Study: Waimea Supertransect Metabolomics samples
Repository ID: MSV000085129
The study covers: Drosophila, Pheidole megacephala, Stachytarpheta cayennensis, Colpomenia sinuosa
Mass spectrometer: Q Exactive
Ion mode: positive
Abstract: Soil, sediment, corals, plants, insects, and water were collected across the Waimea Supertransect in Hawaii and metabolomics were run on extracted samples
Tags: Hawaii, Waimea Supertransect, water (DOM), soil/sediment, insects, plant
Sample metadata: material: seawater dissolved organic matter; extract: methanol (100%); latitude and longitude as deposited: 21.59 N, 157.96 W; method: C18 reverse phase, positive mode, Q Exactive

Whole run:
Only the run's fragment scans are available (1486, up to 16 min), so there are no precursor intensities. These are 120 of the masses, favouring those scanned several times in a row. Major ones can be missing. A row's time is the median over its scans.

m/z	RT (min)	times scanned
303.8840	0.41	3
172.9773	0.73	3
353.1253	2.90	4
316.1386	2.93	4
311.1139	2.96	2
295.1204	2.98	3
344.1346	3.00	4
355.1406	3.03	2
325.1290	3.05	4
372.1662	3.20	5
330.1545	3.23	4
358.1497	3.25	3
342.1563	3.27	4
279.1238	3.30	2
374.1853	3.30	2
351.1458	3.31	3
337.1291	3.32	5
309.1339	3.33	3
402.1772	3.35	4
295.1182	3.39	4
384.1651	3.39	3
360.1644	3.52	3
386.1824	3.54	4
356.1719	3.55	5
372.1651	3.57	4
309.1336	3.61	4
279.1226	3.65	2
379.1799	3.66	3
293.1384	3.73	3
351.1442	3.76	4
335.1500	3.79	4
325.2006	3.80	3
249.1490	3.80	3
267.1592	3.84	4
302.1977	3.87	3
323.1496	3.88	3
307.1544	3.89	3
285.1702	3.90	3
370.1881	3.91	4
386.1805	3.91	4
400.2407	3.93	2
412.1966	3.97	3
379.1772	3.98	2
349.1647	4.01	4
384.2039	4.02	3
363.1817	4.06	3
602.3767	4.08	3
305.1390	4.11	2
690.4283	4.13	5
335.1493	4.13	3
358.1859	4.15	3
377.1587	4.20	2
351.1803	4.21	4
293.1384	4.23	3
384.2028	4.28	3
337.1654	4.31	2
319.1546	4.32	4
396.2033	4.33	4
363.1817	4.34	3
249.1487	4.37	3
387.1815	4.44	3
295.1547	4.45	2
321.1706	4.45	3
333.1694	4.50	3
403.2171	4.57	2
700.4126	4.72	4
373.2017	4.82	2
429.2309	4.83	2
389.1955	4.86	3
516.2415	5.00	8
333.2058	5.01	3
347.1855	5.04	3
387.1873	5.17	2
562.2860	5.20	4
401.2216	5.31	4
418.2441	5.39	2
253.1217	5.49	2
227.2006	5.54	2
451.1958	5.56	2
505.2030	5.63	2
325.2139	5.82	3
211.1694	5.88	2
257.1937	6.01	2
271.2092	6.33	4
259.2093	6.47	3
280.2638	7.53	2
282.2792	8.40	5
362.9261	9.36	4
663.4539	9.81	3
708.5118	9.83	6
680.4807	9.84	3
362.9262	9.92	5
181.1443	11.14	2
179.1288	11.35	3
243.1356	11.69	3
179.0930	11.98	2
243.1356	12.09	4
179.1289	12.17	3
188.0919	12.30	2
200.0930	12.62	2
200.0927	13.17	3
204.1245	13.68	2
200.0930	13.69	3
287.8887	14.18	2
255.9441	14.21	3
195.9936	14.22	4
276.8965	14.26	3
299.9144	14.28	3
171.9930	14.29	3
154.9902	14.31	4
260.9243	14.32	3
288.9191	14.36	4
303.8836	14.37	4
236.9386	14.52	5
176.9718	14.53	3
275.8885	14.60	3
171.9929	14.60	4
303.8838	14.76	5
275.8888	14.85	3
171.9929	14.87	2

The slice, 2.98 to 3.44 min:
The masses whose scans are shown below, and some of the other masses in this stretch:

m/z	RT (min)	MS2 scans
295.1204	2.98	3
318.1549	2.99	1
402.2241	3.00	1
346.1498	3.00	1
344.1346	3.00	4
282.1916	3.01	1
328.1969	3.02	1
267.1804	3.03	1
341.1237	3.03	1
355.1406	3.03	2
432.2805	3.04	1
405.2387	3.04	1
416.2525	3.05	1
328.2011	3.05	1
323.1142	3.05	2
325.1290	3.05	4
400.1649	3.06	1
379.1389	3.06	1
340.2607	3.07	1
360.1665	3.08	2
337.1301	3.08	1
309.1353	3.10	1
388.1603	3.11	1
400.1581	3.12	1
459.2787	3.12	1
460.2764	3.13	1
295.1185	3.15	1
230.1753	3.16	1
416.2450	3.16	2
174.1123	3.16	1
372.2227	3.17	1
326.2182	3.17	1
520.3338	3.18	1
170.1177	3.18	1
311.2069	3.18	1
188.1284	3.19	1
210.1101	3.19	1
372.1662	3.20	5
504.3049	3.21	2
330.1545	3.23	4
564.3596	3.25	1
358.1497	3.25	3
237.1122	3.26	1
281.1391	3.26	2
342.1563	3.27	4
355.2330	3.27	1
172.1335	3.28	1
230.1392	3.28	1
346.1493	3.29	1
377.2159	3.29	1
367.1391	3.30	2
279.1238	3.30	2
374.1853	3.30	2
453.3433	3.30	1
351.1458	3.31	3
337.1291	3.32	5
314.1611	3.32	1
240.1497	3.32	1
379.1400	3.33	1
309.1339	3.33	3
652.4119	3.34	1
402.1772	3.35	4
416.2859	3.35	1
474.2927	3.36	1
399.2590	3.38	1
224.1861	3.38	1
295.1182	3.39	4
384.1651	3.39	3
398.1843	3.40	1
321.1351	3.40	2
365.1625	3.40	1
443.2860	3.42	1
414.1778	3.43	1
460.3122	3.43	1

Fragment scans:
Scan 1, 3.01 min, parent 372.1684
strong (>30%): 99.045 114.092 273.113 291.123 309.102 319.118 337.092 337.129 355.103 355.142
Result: Losses from the precursor: NH3 to 355.142. By mass alone: 99.045 C5H7O2+.

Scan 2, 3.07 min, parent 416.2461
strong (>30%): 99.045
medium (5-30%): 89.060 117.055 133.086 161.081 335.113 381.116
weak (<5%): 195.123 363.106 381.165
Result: Formula candidates: C21H38NO5S+, score 0.60. The first would be C21H37NO5S as [M+H]+. Under C21H38NO5S+: fragments: 195.123 C8H19O5+, 161.081 C7H13O4+, 117.055 C5H9O3+, 99.045 C5H7O2+.

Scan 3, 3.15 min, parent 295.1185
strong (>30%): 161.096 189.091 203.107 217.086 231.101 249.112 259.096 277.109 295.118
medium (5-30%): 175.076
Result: Ion formula probably C15H19O6+. Confidence 0.79.
Peak formulas, by exact mass: m/z 161.096 C11H13O+ (C4H6O5 lost) | m/z 175.076 C11H11O2+ (C4H8O4 lost) | m/z 189.091 C12H13O2+ (C3H6O4 lost) | m/z 203.107 C13H15O2+ (C2H4O4 lost) | m/z 217.086 C13H13O3+ (C2H6O3 lost) | m/z 231.101 C14H15O3+ (CH2O2 + H2O lost) | m/z 249.112 C14H17O4+ (CH2O2 lost) | m/z 259.096 C15H15O4+ (2 H2O lost) | m/z 277.109 C15H17O5+ (H2O lost) | m/z 295.118 C15H19O6+ precursor

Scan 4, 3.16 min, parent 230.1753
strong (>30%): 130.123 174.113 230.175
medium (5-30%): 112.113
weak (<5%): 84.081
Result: Likely Icaridin, CCC(C)OC(=O)N1CCCCC1CCO (C12H23NO3, [M+H]+). Confidence 0.81. Class: Piperidines.
Chance of each structure for C12H23NO3 [M+H]+: Icaridin, CCC(C)OC(=O)N1CCCCC1CCO (81%) | something else (19%)
Peak formulas, by exact mass: m/z 112.113 C7H14N+ (C5H10O3 lost) | m/z 130.123 C7H16NO+ from *N1CCCCC1CCO | m/z 174.113 C8H16NO3+ from *OC(=O)N1CCCCC1CCO | m/z 230.175 C12H24NO3+ precursor

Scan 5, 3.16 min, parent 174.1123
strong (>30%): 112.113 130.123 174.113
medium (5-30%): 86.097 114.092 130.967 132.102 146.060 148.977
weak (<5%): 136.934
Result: Ion formula C8H16NO3+; adduct and structure open. Possibly formed in the source. Confidence 1.00.
Peak formulas, by exact mass: m/z 86.097 C5H12N+ (C3H4O3 lost) | m/z 112.113 C7H14N+ (CH2O3 lost) | m/z 114.092 C6H12NO+ (C2H4O2 lost) | m/z 130.123 C7H16NO+ (CO2 lost) | m/z 132.102 C6H14NO2+ (C2H2O lost) | m/z 174.113 C8H16NO3+ precursor

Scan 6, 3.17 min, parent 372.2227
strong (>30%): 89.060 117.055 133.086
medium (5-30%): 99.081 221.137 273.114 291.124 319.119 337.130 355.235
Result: [M+NH4]+ of C15H30O9; a weak lead is COC(=O)COCCOCCOCCOCCOCCOCCO or something close to it. Confidence 0.51. Class: Carboxylic acids and derivatives.
Chance of each structure for C15H30O9 [M+NH4]+: COC(=O)COCCOCCOCCOCCOCCOCCO (16%) | O=C(O)CCOCCOCCOCCOCCOCCOCCO (4%) | something else (80%)
Peak formulas, by exact mass: m/z 89.060 C4H9O2+ | m/z 99.081 C6H11O+ | m/z 117.055 C5H9O3+ | m/z 133.086 C6H13O3+

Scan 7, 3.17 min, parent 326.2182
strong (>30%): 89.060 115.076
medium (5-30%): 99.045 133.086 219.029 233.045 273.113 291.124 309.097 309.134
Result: C14H32NO7+; most likely C14H28O7 as [M+NH4]+. No structure assigned. A better scan would help confirm this. Confidence 0.81.
Chance of each structure for C14H28O7 [M+NH4]+: CC(=O)CCOCCOCCOCCOCCOCCO (33%) | C=COCCOCCOCCOCCOCCOCCO (21%) | CCCC(=O)OCCOCCOCCOCCOCCO (3%) | something else (43%)
Peak formulas, by exact mass: m/z 89.060 C4H9O2+ | m/z 99.045 C5H7O2+ | m/z 115.076 C6H11O2+ | m/z 133.086 C6H13O3+ (C8H19NO4 lost)

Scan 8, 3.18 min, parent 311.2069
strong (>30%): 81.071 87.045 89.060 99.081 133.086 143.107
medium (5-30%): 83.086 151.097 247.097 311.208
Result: C14H31O7+; most likely C14H30O7 as [M+H]+. No structure assigned. Confidence 0.97.
Peak formulas, by exact mass: m/z 81.071 C6H9+ | m/z 83.086 C6H11+ | m/z 87.045 C4H7O2+ | m/z 89.060 C4H9O2+ | m/z 99.081 C6H11O+ | m/z 133.086 C6H13O3+ (C8H18O4 lost) | m/z 143.107 C8H15O2+ | m/z 151.097 C6H15O4+ (C8H16O3 lost) | m/z 311.208 C14H31O7+ precursor

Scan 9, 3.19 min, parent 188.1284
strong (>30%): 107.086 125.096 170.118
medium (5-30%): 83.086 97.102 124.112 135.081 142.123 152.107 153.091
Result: [M+H]+ of C9H17NO3; best candidate, uncertain: 9-amino-9-oxononanoic acid, NC(=O)CCCCCCCC(=O)O. Confidence 0.53. Class: Fatty Acyls.
Chance of each structure for C9H17NO3 [M+H]+: 9-amino-9-oxononanoic acid, NC(=O)CCCCCCCC(=O)O (53%) | 8-amino-7-oxononanoic acid, CC(N)C(=O)CCCCCC(=O)O (7%) | 8-amino-2-methyl-8-oxooctanoic acid, CC(CCCCCC(N)=O)C(=O)O (5%) | something else (35%)
Peak formulas, by exact mass: m/z 83.086 C6H11+ (C3H7NO3 lost) | m/z 97.102 C7H13+ (C2H5NO3 lost) | m/z 107.086 C8H11+ | m/z 124.112 C8H14N+ (CH2O2 + H2O lost) | m/z 125.096 C8H13O+ (CH5NO2 lost) | m/z 135.081 C9H11O+ (2 H2O + NH3 lost) | m/z 142.123 C8H16NO+ (CH2O2 lost) | m/z 152.107 C9H14NO+ (2 H2O lost) | m/z 153.091 C9H13O2+ (H2O + NH3 lost) | m/z 170.118 C9H16NO2+ (H2O lost)

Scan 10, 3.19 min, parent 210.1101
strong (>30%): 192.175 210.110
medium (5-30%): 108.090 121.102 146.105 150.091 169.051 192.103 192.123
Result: Appears at about the same time as scan 9, and the two masses fit one molecule, C9H17NO3, as [M+H]+ there and [M+Na]+ here. That would make the ion C9H17NNaO3+.

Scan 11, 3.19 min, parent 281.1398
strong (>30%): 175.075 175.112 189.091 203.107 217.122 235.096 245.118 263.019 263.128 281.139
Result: C15H21O5+; most likely C15H20O5 as [M+H]+. No structure assigned. Confidence 0.86.
Peak formulas, by exact mass: m/z 175.075 C11H11O2+ (C4H10O3 lost) | m/z 175.112 C12H15O+ (C3H6O4 lost) | m/z 189.091 C12H13O2+ (C3H8O3 lost) | m/z 203.107 C13H15O2+ (C2H6O3 lost) | m/z 217.122 C14H17O2+ (CH2O2 + H2O lost) | m/z 245.118 C15H17O3+ (2 H2O lost) | m/z 263.128 C15H19O4+ (H2O lost) | m/z 281.139 C15H21O5+ precursor

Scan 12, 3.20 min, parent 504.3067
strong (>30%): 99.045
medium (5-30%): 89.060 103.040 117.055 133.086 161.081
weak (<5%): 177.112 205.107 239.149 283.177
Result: Formula candidates: C23H48NNaO7P+, score 0.67; C27H42N3O6+, score 0.12. The first would be C23H48NO7P as [M+Na]+. Under C23H48NNaO7P+: fragments: 161.081 C7H13O4+, 133.086 C6H13O3+, 117.055 C5H9O3+, 103.040 C4H7O3+, 99.045 C5H7O2+, 89.060 C4H9O2+.

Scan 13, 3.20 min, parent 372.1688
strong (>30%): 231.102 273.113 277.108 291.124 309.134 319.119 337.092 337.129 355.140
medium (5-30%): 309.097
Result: Unknown.

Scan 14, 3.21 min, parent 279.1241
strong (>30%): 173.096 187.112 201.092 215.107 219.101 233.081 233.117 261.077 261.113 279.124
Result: C15H19O5+; most likely C15H18O5 as [M+H]+. No structure assigned. Confidence 0.79.
Peak formulas, by exact mass: m/z 173.096 C12H13O+ (C3H6O4 lost) | m/z 187.112 C13H15O+ (C2H4O4 lost) | m/z 201.092 C13H13O2+ (C2H6O3 lost) | m/z 215.107 C14H15O2+ (CH2O2 + H2O lost) | m/z 233.081 C13H13O4+ (C2H6O lost) | m/z 261.113 C15H17O4+ (H2O lost) | m/z 279.124 C15H19O5+ precursor

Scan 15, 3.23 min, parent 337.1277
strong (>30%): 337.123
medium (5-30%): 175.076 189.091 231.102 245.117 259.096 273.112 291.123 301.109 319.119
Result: Losses from the precursor: H2O to 319.119, 2 H2O to 301.109, CH2O2 to 291.123, CH2O2 + H2O to 273.112.

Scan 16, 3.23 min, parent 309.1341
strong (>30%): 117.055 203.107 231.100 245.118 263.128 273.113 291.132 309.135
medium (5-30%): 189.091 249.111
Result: C16H21O6+; most likely C16H20O6 as [M+H]+. No structure assigned. Confidence 0.83.
Peak formulas, by exact mass: m/z 117.055 C5H9O3+ (C11H12O3 lost) | m/z 189.091 C12H13O2+ (C4H8O4 lost) | m/z 203.107 C13H15O2+ (C3H6O4 lost) | m/z 245.118 C15H17O3+ (CH2O2 + H2O lost) | m/z 263.128 C15H19O4+ (CH2O2 lost) | m/z 273.113 C16H17O4+ (2 H2O lost) | m/z 309.135 C16H21O6+ precursor

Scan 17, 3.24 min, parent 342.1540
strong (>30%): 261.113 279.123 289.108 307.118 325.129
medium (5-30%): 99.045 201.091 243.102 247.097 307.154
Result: C16H24NO7+; most likely C16H20O7 as [M+NH4]+. No structure assigned. Confidence 0.97.
Peak formulas, by exact mass: m/z 99.045 C5H7O2+ | m/z 201.091 C13H13O2+ | m/z 243.102 C15H15O3+ | m/z 247.097 C14H15O4+ | m/z 261.113 C15H17O4+ | m/z 279.123 C15H19O5+ (CH5NO2 lost) | m/z 289.108 C16H17O5+ (2 H2O + NH3 lost) | m/z 307.118 C16H19O6+ (H2O + NH3 lost) | m/z 325.129 C16H21O7+ (NH3 lost)

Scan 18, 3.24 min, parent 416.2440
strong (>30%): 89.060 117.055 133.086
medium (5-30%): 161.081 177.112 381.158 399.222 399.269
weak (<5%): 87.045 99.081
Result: Ion formula probably C24H34NO5+. This spectrum alone may not be enough to confirm it. Confidence 0.60.
Peak formulas, by exact mass: m/z 87.045 C4H7O2+ | m/z 99.081 C6H11O+ | m/z 117.055 C5H9O3+ | m/z 161.081 C7H13O4+

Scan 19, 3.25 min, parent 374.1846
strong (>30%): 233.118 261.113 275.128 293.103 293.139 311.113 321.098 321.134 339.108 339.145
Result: Reads as metal adduct ion. Confidence 0.68.

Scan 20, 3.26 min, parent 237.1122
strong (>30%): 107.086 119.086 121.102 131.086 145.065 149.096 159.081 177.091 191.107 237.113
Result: Ion formula C13H17O4+; adduct and structure open. Confidence 0.99.
Peak formulas, by exact mass: m/z 107.086 C8H11+ (C5H6O4 lost) | m/z 119.086 C9H11+ (C4H6O4 lost) | m/z 121.102 C9H13+ (C4H4O4 lost) | m/z 131.086 C10H11+ (C3H6O4 lost) | m/z 145.065 C10H9O+ (C3H8O3 lost) | m/z 149.096 C10H13O+ (C3H4O3 lost) | m/z 159.081 C11H11O+ (C2H6O3 lost) | m/z 177.091 C11H13O2+ (C2H4O2 lost) | m/z 191.107 C12H15O2+ (CH2O2 lost) | m/z 237.113 C13H17O4+ precursor

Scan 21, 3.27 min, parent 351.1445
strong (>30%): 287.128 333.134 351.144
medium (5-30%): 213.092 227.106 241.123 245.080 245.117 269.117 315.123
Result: Ion formula probably C18H23O7+. Confidence 0.78.
Peak formulas, by exact mass: m/z 213.092 C14H13O2+ (C4H10O5 lost) | m/z 241.123 C16H17O2+ (C2H6O5 lost) | m/z 245.117 C15H17O3+ (C3H6O4 lost) | m/z 269.117 C17H17O3+ | m/z 287.128 C17H19O4+ (CH2O2 + H2O lost) | m/z 315.123 C18H19O5+ (2 H2O lost) | m/z 333.134 C18H21O6+ (H2O lost) | m/z 351.144 C18H23O7+ precursor

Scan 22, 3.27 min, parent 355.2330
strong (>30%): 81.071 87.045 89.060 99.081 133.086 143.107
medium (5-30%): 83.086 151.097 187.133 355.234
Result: C16H35O8+; most likely C16H34O8 as [M+H]+. No structure assigned. Confidence 0.99. Class: Organooxygen compounds.
Chance of each structure for C16H34O8 [M+H]+: CCC(CO)(COCCOCCO)COCCOCCOCCO (in silico) (15%) | something else (85%)
Peak formulas, by exact mass: m/z 81.071 C6H9+ | m/z 83.086 C6H11+ | m/z 87.045 C4H7O2+ | m/z 89.060 C4H9O2+ | m/z 99.081 C6H11O+ | m/z 133.086 C6H13O3+ | m/z 143.107 C8H15O2+ | m/z 151.097 C6H15O4+ | m/z 187.133 C10H19O3+ | m/z 355.234 C16H35O8+ precursor

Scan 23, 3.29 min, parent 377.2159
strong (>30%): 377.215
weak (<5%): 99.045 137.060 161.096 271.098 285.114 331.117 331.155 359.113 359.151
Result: Comes out with scan 22, and together they fit one molecule, C16H34O8, as [M+H]+ there and [M+Na]+ here. That would make the ion C16H34NaO8+.

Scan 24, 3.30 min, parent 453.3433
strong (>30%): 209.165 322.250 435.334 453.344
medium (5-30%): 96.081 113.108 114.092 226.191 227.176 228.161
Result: Ion formula C24H45N4O4+; adduct and structure open. Confidence 0.99. Class: Lactams.
Peak formulas, by exact mass: m/z 96.081 C6H10N+ | m/z 113.108 C6H13N2+ | m/z 114.092 C6H12NO+ | m/z 209.165 C12H21N2O+ | m/z 226.191 C12H24N3O+ | m/z 227.176 C12H23N2O2+ | m/z 228.161 C12H22NO3+ | m/z 322.250 C18H32N3O2+ (C6H13NO2 lost) | m/z 435.334 C24H43N4O3+ (H2O lost) | m/z 453.344 C24H45N4O4+ precursor

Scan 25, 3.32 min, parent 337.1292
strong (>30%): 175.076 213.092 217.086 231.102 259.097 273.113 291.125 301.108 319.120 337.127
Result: Formula candidates: C17H21O7+, score 0.57; C18H17N4O3+, score 0.43. The first would be C17H20O7 as [M+H]+. Under C17H21O7+: fragment formulas: 319.120 C17H19O6+, 301.108 C17H17O5+, 291.125 C16H19O5+, 273.113 C16H17O4+, 259.097 C15H15O4+, 231.102 C14H15O3+, 217.086 C13H13O3+, 213.092 C14H13O2+, 175.076 C11H11O2+. Losses from the precursor: H2O to 319.120, 2 H2O to 301.108, CH2O2 to 291.125.

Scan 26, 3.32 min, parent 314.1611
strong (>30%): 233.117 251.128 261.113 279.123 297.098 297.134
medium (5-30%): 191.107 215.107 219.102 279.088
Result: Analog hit: Ambrosic acid | C=C(C(=O)O)C1CC2(C)C(=O)CCC23OC1CC3C | [M+NH4]+ | delta +31.9898 | +O2. (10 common, 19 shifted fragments) So [M+NH4]+ of C15H20O6. The link is tentative.
Peak formulas, by exact mass: m/z 191.107 C12H15O2+ (C3H9NO4 lost) | m/z 215.107 C14H15O2+ | m/z 219.102 C13H15O3+ | m/z 233.117 C14H17O3+ | m/z 251.128 C14H19O4+ (CH5NO2 lost) | m/z 261.113 C15H17O4+ (2 H2O + NH3 lost) | m/z 279.123 C15H19O5+ (H2O + NH3 lost) | m/z 297.134 C15H21O6+ (NH3 lost)

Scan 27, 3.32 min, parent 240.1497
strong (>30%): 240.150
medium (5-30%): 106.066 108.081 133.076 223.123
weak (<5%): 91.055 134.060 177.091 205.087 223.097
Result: Putatively Ditolylguanidine (C15H17N3, [M+H]+): Cc1ccccc1NC(=N)Nc1ccccc1C Stereochemistry is not determined. (Benzene and substituted derivatives).
Peak formulas, by exact mass: m/z 91.055 C7H7+ from *c1ccccc1C | m/z 106.066 C7H8N+ from *Nc1ccccc1C | m/z 108.081 C7H10N+ from *Nc1ccccc1C | m/z 133.076 C8H9N2+ from *C(=N)Nc1ccccc1C | m/z 223.123 C15H15N2+ (NH3 lost) | m/z 240.150 C15H18N3+ precursor

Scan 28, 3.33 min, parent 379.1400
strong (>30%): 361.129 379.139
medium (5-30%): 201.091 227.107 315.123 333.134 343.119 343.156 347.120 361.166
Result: Ion formula probably C19H23O8+. Confidence 0.77.
Peak formulas, by exact mass: m/z 201.091 C13H13O2+ (C6H10O6 lost) | m/z 227.107 C15H15O2+ (C4H8O6 lost) | m/z 315.123 C18H19O5+ (CH2O2 + H2O lost) | m/z 333.134 C18H21O6+ (CH2O2 lost) | m/z 343.119 C19H19O6+ (2 H2O lost) | m/z 361.129 C19H21O7+ (H2O lost) | m/z 379.139 C19H23O8+ precursor

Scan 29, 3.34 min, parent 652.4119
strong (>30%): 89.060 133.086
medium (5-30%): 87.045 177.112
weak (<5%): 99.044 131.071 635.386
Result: C28H58O15, [M+NH4]+: HO-PEG14-OH or an isomer (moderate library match). OCCOCCOCCOCCOCCOCCOCCOCCOCCOCCOCCOCCOCCOCCO.
Peak formulas, by exact mass: m/z 87.045 C4H7O2+ | m/z 89.060 C4H9O2+ | m/z 131.071 C6H11O3+ | m/z 133.086 C6H13O3+ | m/z 177.112 C8H17O4+ | m/z 635.386 C28H59O15+ (NH3 lost)

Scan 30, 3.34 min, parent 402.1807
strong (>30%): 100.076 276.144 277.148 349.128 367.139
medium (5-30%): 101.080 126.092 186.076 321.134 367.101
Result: Reads as calcium adduct ion (CaC17H32NO7+). A better scan would help confirm this. Confidence 0.83.

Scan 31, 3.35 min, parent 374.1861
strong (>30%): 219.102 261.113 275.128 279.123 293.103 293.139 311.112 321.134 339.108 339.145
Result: Reads as metal adduct ion. Confidence 0.68.

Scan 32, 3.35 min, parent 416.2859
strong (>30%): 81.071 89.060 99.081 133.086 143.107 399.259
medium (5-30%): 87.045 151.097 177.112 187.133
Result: C18H42NO9+; most likely C18H38O9 as [M+NH4]+. No structure assigned. Confidence 1.00. Class: Organooxygen compounds.
Peak formulas, by exact mass: m/z 81.071 C6H9+ | m/z 87.045 C4H7O2+ | m/z 89.060 C4H9O2+ | m/z 99.081 C6H11O+ | m/z 133.086 C6H13O3+ | m/z 143.107 C8H15O2+ | m/z 151.097 C6H15O4+ | m/z 177.112 C8H17O4+ | m/z 187.133 C10H19O3+ | m/z 399.259 C18H39O9+ (NH3 lost)

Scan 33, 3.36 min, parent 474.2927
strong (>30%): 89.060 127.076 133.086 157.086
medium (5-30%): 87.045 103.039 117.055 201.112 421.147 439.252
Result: C20H44NO11+; most likely C20H40O11 as [M+NH4]+. No structure assigned. Confidence 0.94.
Peak formulas, by exact mass: m/z 87.045 C4H7O2+ | m/z 89.060 C4H9O2+ | m/z 103.039 C4H7O3+ | m/z 117.055 C5H9O3+ | m/z 127.076 C7H11O2+ | m/z 133.086 C6H13O3+ | m/z 157.086 C8H13O3+ | m/z 201.112 C10H17O4+

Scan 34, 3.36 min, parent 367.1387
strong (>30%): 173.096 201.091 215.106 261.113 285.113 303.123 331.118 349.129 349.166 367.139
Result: C18H23O8+; most likely C18H22O8 as [M+H]+. No structure assigned. Confidence 0.84.
Peak formulas, by exact mass: m/z 173.096 C12H13O+ (C6H10O7 lost) | m/z 201.091 C13H13O2+ (C5H10O6 lost) | m/z 261.113 C15H17O4+ (C3H6O4 lost) | m/z 285.113 C17H17O4+ | m/z 303.123 C17H19O5+ (CH2O2 + H2O lost) | m/z 331.118 C18H19O6+ (2 H2O lost) | m/z 349.129 C18H21O7+ (H2O lost) | m/z 367.139 C18H23O8+ precursor

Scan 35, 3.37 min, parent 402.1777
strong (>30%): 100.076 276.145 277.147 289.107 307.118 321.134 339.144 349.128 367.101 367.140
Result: Ion formula C18H28NO9+; adduct and structure open. A better scan would help confirm this. Confidence 0.93.
Peak formulas, by exact mass: m/z 276.145 C12H22NO6+ (C6H6O3 lost) | m/z 289.107 C16H17O5+ | m/z 307.118 C16H19O6+ | m/z 321.134 C17H21O6+ | m/z 339.144 C17H23O7+ (CH5NO2 lost) | m/z 349.128 C18H21O7+ (2 H2O + NH3 lost) | m/z 367.140 C18H23O8+ (H2O + NH3 lost)

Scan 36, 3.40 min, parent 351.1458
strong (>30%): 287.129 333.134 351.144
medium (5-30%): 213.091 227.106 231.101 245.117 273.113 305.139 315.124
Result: C18H23O7+; most likely C18H22O7 as [M+H]+. No structure assigned. A better scan would help confirm this. Confidence 0.83.
Chance of each structure for C18H22O7 [M+H]+: CCc1oc(=O)cc2c1CC1OC(=O)C3(C)C(O)C(O)C(O)C2(C)C13 (5%) | CC(C)c1oc(=O)cc2c1C(O)C1OC(=O)C3CC(O)C(O)C2(C)C31 (4%) | CC1C(=O)OC2CC34C5CC(C(C)(C)C)C3C(=O)OC4(C(=O)O5)C21O (3%) | something else (88%)
Peak formulas, by exact mass: m/z 213.091 C14H13O2+ (C4H10O5 lost) | m/z 227.106 C15H15O2+ (C3H8O5 lost) | m/z 273.113 C16H17O4+ (C2H6O3 lost) | m/z 287.129 C17H19O4+ (CH2O2 + H2O lost) | m/z 305.139 C17H21O5+ (CH2O2 lost) | m/z 315.124 C18H19O5+ (2 H2O lost) | m/z 333.134 C18H21O6+ (H2O lost) | m/z 351.144 C18H23O7+ precursor

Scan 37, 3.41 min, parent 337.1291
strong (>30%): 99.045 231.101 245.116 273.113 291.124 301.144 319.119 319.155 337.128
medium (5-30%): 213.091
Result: Ion formula C17H21O7+; adduct and structure open. A better scan would help confirm this. Confidence 0.97.
Peak formulas, by exact mass: m/z 99.045 C5H7O2+ | m/z 213.091 C14H13O2+ (C3H8O5 lost) | m/z 231.101 C14H15O3+ (C3H6O4 lost) | m/z 273.113 C16H17O4+ (CH2O2 + H2O lost) | m/z 291.124 C16H19O5+ (CH2O2 lost) | m/z 319.119 C17H19O6+ (H2O lost) | m/z 337.128 C17H21O7+ precursor

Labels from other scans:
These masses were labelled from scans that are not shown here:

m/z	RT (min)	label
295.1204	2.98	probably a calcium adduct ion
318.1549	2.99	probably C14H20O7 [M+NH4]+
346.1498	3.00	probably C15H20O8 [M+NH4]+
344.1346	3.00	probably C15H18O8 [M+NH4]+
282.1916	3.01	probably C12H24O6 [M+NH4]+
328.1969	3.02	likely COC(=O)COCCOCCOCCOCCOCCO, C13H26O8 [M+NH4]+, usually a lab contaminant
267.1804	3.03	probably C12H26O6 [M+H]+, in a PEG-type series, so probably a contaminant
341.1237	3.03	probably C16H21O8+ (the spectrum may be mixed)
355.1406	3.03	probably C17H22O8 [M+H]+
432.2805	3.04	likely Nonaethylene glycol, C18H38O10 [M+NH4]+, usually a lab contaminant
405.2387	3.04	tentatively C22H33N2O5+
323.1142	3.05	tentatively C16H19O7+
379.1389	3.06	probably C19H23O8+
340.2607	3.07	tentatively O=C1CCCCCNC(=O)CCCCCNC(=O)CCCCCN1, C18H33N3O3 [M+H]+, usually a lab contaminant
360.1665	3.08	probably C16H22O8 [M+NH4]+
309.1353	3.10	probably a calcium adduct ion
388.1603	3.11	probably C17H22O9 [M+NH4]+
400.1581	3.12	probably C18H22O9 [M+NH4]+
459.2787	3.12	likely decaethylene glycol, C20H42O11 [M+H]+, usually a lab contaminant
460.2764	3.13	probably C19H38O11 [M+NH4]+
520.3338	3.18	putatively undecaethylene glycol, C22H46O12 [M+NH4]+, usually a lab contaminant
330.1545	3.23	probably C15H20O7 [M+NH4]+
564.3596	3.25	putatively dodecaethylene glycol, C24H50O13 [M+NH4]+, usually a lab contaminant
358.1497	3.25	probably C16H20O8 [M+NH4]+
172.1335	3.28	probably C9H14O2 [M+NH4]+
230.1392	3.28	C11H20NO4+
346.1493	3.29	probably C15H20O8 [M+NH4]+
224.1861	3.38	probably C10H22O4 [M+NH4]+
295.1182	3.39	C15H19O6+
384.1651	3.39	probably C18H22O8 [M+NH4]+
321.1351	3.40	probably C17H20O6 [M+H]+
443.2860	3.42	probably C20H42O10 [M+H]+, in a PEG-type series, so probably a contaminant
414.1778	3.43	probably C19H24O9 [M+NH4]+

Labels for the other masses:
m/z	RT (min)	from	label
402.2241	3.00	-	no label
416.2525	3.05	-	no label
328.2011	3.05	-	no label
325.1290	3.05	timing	probably [M+H-H2O]+ of the molecule that gives 360.1665 (C16H22O8)
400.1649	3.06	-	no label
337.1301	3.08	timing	probably [M+H-H2O]+ of the molecule that gives 355.1406 (C17H22O8)
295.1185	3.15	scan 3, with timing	probably [M+H-H2O]+ of the molecule that gives 330.1545 (C15H20O7)
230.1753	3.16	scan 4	likely Icaridin, C12H23NO3 [M+H]+
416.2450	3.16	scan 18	tentatively C24H34NO5+
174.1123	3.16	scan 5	C8H16NO3+
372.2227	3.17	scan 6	tentatively COC(=O)COCCOCCOCCOCCOCCOCCO or an isomer, C15H30O9 [M+NH4]+, usually a lab contaminant
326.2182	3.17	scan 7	probably C14H28O7 [M+NH4]+
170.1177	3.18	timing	probably [M+H-H2O]+ of the molecule that gives 188.1284 (tentatively 9-amino-9-oxononanoic acid)
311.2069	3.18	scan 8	probably C14H30O7 [M+H]+, in a PEG-type series, so probably a contaminant
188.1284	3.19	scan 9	tentatively 9-amino-9-oxononanoic acid, C9H17NO3 [M+H]+
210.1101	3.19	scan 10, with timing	probably [M+Na]+ of the molecule that gives 188.1284 (tentatively 9-amino-9-oxononanoic acid)
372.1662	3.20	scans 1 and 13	no label
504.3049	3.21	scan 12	no label
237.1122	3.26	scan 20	C13H17O4+
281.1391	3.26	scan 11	probably C15H20O5 [M+H]+
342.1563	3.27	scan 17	probably C16H20O7 [M+NH4]+
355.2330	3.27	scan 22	probably C16H34O8 [M+H]+, in a PEG-type series, so probably a contaminant
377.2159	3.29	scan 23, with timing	probably [M+Na]+ of the molecule that gives 355.2330 (C16H34O8), in a PEG-type series, so probably a contaminant
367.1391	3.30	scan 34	probably C18H22O8 [M+H]+
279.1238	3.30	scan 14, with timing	probably [M+H-H2O]+ of the molecule that gives 314.1611 (C15H20O6)
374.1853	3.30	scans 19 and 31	probably a metal adduct ion
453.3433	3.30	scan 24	C24H45N4O4+
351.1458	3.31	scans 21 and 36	probably C18H22O7 [M+H]+
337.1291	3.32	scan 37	probably C17H21O7+
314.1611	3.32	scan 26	probably C15H20O6 [M+NH4]+
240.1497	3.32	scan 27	putatively Ditolylguanidine, C15H17N3 [M+H]+, usually a lab contaminant
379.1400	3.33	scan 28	tentatively C19H23O8+
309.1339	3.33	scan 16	probably C16H20O6 [M+H]+
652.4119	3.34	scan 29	tentatively HO-PEG14-OH or an isomer, C28H58O15 [M+NH4]+, usually a lab contaminant
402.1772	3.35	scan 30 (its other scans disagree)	probably a calcium adduct ion
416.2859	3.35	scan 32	probably C18H38O9 [M+NH4]+, in a PEG-type series, so probably a contaminant
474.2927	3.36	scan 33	probably C20H40O11 [M+NH4]+
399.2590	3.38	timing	probably [M+H]+ of the molecule that gives 416.2859 (C18H38O9), in a PEG-type series, so probably a contaminant
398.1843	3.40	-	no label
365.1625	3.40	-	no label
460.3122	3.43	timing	probably [M+NH4]+ of the molecule that gives 443.2860 (C20H42O10), in a PEG-type series, so probably a contaminant

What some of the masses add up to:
- At 3.03 min, 2 masses probably come from one molecule, C17H22O8: 355.1406 [M+H]+ and 337.1301 [M+H-H2O]+.
- At 3.08 min, 2 masses probably come from one molecule, C16H22O8: 360.1665 [M+NH4]+ and 325.1290 [M+H-H2O]+.
- At 3.19 min, 3 masses probably come from one molecule, tentatively 9-amino-9-oxononanoic acid (C9H17NO3): 188.1284 [M+H]+, 210.1101 [M+Na]+ and 170.1177 [M+H-H2O]+.
- At 3.23 min, 2 masses probably come from one molecule, C15H20O7: 330.1545 [M+NH4]+ and 295.1185 [M+H-H2O]+.
- At 3.27 min, 2 masses probably come from one molecule, C16H34O8, in a PEG-type series, so probably a contaminant: 355.2330 [M+H]+ and 377.2159 [M+Na]+.
- At 3.32 min, 2 masses probably come from one molecule, C15H20O6: 314.1611 [M+NH4]+ and 279.1238 [M+H-H2O]+.
- At 3.35 min, 2 masses probably come from one molecule, C18H38O9, in a PEG-type series, so probably a contaminant: 416.2859 [M+NH4]+ and 399.2590 [M+H]+.
- At 3.42 min, 2 masses probably come from one molecule, C20H42O10, in a PEG-type series, so probably a contaminant: 443.2860 [M+H]+ and 460.3122 [M+NH4]+.